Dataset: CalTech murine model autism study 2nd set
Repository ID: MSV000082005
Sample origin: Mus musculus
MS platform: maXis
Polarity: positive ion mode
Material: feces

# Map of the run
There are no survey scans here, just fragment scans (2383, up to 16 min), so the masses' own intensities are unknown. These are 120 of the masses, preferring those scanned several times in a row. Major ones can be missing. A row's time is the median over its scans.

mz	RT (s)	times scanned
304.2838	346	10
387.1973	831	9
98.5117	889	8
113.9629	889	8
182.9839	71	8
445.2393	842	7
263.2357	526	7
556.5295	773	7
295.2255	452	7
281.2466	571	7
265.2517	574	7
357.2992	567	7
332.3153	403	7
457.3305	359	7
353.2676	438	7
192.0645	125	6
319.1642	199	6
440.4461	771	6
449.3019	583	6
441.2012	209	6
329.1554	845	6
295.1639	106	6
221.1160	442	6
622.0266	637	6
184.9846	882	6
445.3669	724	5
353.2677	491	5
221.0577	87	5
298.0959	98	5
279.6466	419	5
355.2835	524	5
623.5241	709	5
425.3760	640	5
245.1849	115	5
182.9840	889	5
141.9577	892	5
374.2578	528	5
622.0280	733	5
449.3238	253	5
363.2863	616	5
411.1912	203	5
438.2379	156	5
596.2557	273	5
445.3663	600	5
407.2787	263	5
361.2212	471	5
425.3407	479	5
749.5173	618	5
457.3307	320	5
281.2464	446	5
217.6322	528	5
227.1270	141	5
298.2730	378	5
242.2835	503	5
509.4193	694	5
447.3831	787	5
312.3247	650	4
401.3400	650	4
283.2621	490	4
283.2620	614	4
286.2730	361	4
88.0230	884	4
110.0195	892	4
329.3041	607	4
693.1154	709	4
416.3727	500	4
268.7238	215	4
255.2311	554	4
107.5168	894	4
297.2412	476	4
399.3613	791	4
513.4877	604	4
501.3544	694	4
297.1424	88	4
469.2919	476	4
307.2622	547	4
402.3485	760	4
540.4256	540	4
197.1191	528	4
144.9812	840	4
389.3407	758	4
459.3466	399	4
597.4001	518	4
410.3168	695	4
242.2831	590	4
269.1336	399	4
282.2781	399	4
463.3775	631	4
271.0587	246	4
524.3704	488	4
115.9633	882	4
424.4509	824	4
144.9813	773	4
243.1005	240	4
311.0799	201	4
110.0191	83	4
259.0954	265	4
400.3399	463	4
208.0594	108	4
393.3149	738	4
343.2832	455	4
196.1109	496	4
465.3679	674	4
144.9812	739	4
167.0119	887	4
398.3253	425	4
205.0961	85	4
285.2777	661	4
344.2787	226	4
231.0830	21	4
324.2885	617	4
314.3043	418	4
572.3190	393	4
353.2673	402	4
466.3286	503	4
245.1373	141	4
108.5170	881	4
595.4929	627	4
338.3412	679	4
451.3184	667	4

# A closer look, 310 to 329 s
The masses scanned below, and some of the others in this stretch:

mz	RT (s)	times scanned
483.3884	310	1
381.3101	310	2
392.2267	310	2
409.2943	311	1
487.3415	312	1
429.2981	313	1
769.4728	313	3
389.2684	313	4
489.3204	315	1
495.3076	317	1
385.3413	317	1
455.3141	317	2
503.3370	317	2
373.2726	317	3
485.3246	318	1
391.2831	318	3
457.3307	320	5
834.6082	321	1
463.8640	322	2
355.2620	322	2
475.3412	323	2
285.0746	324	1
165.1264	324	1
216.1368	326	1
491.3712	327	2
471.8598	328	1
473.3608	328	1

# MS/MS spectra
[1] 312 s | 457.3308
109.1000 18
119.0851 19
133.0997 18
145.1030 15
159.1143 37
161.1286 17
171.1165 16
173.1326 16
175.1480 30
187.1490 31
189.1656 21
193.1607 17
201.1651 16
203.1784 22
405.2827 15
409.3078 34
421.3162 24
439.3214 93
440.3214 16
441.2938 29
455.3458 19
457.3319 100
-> The ion is C29H45O4+.

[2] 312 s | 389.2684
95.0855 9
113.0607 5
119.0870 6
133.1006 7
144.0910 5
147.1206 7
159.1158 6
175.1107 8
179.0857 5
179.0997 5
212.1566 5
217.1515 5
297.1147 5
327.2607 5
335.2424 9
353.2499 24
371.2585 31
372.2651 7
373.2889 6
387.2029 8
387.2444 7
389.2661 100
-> The ion is C24H37O4+.

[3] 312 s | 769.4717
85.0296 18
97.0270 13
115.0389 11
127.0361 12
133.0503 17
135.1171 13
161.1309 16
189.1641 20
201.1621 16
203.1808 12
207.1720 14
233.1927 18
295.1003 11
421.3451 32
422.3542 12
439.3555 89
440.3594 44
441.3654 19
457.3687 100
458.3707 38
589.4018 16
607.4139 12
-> By mass alone: 161.1309 C12H17+, 135.1171 C10H15+, 115.0389 C5H7O3+.

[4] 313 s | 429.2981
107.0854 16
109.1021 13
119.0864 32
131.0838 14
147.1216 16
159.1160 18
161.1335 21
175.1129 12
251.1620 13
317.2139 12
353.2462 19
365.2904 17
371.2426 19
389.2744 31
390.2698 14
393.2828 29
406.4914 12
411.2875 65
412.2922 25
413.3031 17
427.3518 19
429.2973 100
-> The ion is C27H41O4+. This scan alone may not settle the call.

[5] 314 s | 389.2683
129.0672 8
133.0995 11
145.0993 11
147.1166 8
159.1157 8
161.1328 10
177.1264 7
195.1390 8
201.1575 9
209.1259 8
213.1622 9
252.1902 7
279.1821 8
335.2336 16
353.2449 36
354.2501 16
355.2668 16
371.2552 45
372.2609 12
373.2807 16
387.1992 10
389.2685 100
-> The ion is C24H37O4+.

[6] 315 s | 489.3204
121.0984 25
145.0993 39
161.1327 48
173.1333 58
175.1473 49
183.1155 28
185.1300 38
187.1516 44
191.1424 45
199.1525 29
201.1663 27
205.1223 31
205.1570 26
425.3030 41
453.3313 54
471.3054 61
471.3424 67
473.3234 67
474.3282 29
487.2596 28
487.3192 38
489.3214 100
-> The ion is C29H45O6+.

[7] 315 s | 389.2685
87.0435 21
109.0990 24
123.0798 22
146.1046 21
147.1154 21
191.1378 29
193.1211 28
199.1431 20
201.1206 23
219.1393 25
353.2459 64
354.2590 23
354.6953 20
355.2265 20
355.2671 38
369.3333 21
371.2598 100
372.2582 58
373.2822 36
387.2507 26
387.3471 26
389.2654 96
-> The ion is C24H37O4+. Some main peaks are unassigned, so the spectrum may be mixed.

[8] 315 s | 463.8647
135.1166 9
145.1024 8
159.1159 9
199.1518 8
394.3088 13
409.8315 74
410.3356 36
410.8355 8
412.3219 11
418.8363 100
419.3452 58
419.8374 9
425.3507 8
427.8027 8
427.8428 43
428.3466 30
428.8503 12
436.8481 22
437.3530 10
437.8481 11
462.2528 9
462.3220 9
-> Precursor loses 2 H2O to 427.8428, 3 H2O to 409.8315. By mass alone: 159.1159 C12H15+, 135.1166 C10H15+.

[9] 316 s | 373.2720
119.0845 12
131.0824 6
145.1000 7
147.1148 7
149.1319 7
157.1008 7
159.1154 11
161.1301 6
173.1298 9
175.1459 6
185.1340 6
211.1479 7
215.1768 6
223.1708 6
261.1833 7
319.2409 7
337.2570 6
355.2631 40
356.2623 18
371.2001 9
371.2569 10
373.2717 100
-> The ion is C24H37O3+.

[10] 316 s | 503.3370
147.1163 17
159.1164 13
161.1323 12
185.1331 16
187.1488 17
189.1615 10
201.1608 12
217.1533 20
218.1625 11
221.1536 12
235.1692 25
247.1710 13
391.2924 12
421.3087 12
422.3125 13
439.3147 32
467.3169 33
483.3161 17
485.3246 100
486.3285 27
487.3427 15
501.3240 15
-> Precursor loses H2O to 485.3246, 2 H2O to 467.3169. By mass alone: 161.1323 C12H17+, 159.1164 C12H15+, 147.1163 C11H15+.

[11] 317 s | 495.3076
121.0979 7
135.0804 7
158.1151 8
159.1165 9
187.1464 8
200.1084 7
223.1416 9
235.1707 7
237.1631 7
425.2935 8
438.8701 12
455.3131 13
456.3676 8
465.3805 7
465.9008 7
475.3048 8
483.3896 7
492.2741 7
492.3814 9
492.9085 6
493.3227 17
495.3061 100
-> Tentative composition C29H44NaO5+. Another ion of the same compound would help confirm this.

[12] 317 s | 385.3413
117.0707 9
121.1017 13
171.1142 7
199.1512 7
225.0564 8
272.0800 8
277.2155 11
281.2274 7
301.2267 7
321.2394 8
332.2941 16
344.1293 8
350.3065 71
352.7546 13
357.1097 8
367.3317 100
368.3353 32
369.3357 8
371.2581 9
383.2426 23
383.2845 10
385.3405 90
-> Tentative composition C22H45N2O3+. This scan alone may not settle the call.

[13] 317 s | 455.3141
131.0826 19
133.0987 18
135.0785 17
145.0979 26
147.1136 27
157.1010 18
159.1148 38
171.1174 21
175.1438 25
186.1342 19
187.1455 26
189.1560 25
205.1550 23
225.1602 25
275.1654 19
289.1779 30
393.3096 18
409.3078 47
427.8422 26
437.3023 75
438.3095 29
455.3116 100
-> Tentative composition C29H43O4+. This scan alone may not settle the call.

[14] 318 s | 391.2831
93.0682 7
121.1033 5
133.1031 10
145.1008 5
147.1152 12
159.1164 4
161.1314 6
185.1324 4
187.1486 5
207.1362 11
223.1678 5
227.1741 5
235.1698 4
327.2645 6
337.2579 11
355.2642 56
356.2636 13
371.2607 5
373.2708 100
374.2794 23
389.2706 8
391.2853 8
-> The ion is C24H39O4+.
Candidates, with the chance of each: 3beta-Hydroxy-11-oxo-5beta-cholan-24-oic Acid, CC(CCC(=O)O)C1CCC2C3CCC4CC(O)CCC4(C)C3C(=O)CC12C as [M+H]+: 6%; cholic acid, CC(CCC(=O)O)C1CCC2C3C(O)CC4CC(O)CCC4(C)C3CC(O)C12C as [M+H-H2O]+: 4%; 3a,7k-chenodeoxy-cholic-acid, CC(CCC(=O)O)C1CCC2C3C(=O)CC4CC(O)CCC4(C)C3CCC12C as [M+H]+: 4%; none of these: 86%
Peak assignments: 145.1008 C11H13+; 147.1152 C11H15+; 159.1164 C12H15+; 161.1314 C12H17+; 185.1324 C14H17+; 207.1362 C13H19O2+; 223.1678 C14H23O2+; 327.2645 C23H35O+ (loss of CH2O2 + H2O); 373.2708 C24H37O3+ (loss of H2O); 374.2794 C24H38O3+•; 391.2853 C24H39O4+ (precursor)

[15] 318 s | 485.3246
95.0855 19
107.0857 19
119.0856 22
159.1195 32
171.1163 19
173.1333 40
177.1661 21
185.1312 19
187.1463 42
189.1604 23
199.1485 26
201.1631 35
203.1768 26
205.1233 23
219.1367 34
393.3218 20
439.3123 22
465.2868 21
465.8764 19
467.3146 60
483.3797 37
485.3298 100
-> Precursor loses H2O to 467.3146. By mass alone: 171.1163 C13H15+, 119.0856 C9H11+, 107.0857 C8H11+, 95.0855 C7H11+.

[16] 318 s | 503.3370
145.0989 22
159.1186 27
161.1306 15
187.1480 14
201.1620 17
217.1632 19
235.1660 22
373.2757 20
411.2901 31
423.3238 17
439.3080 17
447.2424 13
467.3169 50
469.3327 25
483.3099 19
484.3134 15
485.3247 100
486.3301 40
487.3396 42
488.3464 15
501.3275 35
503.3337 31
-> The ion is C30H47O6+. This scan alone may not settle the call.

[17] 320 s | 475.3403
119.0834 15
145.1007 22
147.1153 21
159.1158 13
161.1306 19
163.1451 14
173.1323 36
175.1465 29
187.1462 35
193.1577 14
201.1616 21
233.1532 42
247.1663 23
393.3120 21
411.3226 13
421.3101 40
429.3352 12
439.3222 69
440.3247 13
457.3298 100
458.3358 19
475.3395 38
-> Likely formula C29H46O5 ([M+H]+, ion C29H47O5+).
Peak assignments: 145.1007 C11H13+; 147.1153 C11H15+; 159.1158 C12H15+; 173.1323 C13H17+; 175.1465 C13H19+; 187.1462 C14H19+; 193.1577 C13H21O+; 201.1616 C15H21+; 233.1532 C15H21O2+; 393.3120 C28H41O+; 411.3226 C28H43O2+ (loss of CH2O2 + H2O); 421.3101 C29H41O2+ (loss of 3 H2O); 429.3352 C28H45O3+ (loss of CH2O2); 457.3298 C29H45O4+ (loss of H2O); 475.3395 C29H47O5+ (precursor)

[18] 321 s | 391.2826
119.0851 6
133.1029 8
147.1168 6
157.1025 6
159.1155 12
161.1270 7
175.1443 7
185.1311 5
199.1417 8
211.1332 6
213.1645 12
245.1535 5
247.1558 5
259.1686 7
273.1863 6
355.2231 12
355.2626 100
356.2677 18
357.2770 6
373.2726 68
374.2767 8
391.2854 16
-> The ion is C24H39O4+.
Peak assignments: 119.0851 C9H11+; 147.1168 C11H15+; 159.1155 C12H15+; 185.1311 C14H17+; 245.1535 C16H21O2+; 259.1686 C17H23O2+; 355.2626 C24H35O2+ (loss of 2 H2O); 373.2726 C24H37O3+ (loss of H2O); 391.2854 C24H39O4+ (precursor)

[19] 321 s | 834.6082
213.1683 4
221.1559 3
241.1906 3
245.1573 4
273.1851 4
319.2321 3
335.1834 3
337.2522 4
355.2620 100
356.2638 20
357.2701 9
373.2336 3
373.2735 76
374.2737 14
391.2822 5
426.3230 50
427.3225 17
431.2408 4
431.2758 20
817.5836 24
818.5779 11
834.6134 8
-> The ion is C48H84NO10+. Likely class: Steroids and steroid derivatives.
Peak assignments: 273.1851 C18H25O2+; 337.2522 C24H33O+; 355.2620 C24H35O2+; 373.2735 C24H37O3+; 391.2822 C24H39O4+; 427.3225 C31H41N+•; 431.2758 C26H39O5+; 817.5836 C48H81O10+ (loss of NH3); 818.5779 C47H80NO10+ (loss of CH4); 834.6134 C48H84NO10+ (precursor)

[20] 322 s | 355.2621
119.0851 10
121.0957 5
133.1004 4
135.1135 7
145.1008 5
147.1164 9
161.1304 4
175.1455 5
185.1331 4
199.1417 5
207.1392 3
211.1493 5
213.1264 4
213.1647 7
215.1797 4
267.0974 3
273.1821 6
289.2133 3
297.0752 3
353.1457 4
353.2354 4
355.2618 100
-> Tentative composition C24H35O2+. This scan alone may not settle the call.

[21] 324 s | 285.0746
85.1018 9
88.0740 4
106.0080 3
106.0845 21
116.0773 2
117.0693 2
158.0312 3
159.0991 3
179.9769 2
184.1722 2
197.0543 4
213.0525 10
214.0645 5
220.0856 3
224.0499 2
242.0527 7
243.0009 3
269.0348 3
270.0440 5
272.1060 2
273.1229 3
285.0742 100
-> Tentative composition C16H13O5+.

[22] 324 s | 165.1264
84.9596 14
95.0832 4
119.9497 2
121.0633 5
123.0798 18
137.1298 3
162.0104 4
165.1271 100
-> Likely formula C11H16O ([M+H]+, ion C11H17O+).

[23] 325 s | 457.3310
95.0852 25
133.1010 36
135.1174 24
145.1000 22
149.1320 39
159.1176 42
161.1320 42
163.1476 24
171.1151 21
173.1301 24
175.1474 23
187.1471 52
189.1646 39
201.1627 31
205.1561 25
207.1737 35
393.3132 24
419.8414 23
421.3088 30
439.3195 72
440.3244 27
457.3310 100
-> Appears at about the same time as scan 17, and together they fit one molecule, C29H46O5, as [M+H]+ there and [M+H-H2O]+ here. So this ion is probably C29H45O4+.
Peak assignments: 95.0852 C7H11+; 133.1010 C10H13+; 145.1000 C11H13+; 149.1320 C11H17+; 161.1320 C12H17+; 163.1476 C12H19+; 171.1151 C13H15+; 175.1474 C13H19+; 187.1471 C14H19+; 201.1627 C15H21+; 207.1737 C14H23O+; 393.3132 C28H41O+ (loss of CH2O2 + H2O); 421.3088 C29H41O2+ (loss of 2 H2O); 439.3195 C29H43O3+ (loss of H2O); 457.3310 C29H45O4+ (precursor)

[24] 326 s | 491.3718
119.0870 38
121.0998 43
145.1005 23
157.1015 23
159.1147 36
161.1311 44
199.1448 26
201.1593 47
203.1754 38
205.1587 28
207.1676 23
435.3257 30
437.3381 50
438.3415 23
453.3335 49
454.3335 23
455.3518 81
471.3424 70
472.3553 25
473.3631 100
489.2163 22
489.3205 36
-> The ion is C30H51O5+.

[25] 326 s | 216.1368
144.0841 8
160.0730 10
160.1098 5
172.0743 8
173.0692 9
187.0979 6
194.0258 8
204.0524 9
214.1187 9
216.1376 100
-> Tentative composition C14H18NO+. This scan alone may not settle the call.

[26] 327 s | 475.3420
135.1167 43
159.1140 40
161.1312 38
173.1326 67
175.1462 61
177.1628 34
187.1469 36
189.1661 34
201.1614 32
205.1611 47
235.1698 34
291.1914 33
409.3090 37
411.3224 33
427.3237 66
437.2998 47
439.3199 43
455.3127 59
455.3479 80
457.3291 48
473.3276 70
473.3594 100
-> Tentative composition C29H47O5+.

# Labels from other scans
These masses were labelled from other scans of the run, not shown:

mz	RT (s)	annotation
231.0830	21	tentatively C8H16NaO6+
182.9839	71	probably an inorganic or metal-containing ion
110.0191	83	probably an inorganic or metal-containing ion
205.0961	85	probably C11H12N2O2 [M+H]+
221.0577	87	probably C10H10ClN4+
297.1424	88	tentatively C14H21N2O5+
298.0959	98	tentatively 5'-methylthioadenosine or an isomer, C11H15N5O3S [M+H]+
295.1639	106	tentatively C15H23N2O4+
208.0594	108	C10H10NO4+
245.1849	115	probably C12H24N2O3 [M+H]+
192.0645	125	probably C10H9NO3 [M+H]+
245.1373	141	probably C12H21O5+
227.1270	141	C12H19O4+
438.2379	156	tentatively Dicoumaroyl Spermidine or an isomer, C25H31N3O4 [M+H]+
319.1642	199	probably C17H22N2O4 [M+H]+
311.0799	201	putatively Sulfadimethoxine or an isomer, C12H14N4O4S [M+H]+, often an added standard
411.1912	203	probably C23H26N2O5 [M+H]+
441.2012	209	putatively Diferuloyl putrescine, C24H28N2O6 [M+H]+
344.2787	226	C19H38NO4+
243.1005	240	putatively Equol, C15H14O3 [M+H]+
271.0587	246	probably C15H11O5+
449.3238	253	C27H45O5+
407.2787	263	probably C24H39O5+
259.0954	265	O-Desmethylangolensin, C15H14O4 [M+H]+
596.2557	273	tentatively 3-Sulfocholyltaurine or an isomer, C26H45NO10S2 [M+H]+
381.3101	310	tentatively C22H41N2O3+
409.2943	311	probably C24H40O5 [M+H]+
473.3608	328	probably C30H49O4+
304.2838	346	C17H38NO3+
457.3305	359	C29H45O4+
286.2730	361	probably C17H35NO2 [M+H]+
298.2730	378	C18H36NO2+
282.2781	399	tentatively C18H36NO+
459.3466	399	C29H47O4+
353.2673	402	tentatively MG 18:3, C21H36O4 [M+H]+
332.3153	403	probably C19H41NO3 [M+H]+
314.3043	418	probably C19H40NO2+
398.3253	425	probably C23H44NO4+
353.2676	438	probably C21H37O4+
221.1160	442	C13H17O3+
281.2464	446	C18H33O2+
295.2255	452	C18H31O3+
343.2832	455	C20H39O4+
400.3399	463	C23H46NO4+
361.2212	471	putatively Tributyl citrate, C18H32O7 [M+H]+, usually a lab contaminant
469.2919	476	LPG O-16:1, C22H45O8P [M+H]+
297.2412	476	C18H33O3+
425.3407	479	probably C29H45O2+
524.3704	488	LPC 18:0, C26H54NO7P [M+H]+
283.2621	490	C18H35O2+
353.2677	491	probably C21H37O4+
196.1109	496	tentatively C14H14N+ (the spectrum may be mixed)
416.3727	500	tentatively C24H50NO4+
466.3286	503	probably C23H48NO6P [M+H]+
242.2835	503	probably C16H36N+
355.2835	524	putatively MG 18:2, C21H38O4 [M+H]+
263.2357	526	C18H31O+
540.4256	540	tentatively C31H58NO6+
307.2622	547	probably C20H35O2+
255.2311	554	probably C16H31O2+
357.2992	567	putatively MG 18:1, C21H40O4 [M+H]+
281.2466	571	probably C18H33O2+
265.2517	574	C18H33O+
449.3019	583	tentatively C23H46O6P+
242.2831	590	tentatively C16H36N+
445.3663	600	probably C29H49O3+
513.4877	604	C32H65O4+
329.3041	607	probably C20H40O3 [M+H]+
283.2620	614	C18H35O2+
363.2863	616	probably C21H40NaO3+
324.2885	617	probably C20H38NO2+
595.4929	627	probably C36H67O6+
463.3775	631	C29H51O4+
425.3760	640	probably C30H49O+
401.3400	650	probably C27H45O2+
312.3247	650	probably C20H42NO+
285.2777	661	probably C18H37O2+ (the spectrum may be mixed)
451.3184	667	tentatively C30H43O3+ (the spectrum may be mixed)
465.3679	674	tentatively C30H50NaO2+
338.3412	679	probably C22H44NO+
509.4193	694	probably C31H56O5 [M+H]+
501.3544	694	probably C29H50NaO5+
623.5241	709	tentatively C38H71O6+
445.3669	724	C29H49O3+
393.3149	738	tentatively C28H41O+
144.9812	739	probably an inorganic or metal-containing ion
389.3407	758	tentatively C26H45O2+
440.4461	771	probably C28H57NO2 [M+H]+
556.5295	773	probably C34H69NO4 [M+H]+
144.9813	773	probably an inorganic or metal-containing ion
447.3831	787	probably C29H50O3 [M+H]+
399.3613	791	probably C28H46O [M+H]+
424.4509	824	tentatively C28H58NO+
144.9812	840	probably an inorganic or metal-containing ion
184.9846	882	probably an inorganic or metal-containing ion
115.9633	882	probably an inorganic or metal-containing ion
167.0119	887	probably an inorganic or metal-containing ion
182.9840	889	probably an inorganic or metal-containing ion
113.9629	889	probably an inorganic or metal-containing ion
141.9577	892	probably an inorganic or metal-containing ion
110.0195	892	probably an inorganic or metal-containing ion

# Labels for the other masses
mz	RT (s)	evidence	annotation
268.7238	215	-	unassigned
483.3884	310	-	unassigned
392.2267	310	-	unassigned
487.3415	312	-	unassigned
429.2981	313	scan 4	probably C27H41O4+
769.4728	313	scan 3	unassigned
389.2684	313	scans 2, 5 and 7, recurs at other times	probably C24H37O4+ (perhaps background, or a peak's tail)
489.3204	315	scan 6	probably C29H45O6+
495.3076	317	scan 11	tentatively C29H44NaO5+
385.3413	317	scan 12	tentatively C22H45N2O3+
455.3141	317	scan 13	tentatively C29H43O4+
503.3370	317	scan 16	probably C30H47O6+
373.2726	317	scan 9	probably C24H37O3+
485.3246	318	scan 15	unassigned
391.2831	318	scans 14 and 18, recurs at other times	C24H39O4+ (perhaps background, or a peak's tail)
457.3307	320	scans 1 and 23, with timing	probably [M+H-H2O]+ of the molecule that gives 475.3412 (C29H46O5)
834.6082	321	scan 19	C48H84NO10+
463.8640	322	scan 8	unassigned
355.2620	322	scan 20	tentatively C24H35O2+
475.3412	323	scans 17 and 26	probably C29H46O5 [M+H]+
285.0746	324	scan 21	tentatively C16H13O5+
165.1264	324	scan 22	probably C11H16O [M+H]+
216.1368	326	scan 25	tentatively C14H18NO+
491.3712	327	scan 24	probably C30H51O5+
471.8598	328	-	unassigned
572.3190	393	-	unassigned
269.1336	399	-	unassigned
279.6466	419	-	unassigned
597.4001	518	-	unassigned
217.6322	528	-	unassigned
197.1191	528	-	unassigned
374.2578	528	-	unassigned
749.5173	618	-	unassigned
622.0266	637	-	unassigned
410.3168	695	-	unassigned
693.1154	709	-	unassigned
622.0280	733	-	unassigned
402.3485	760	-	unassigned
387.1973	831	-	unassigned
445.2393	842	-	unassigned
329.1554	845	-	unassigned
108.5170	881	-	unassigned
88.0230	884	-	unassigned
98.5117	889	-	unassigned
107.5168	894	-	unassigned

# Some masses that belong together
- At 323 s, 2 masses probably come from one molecule, C29H46O5: 475.3412 [M+H]+ and 457.3307 [M+H-H2O]+.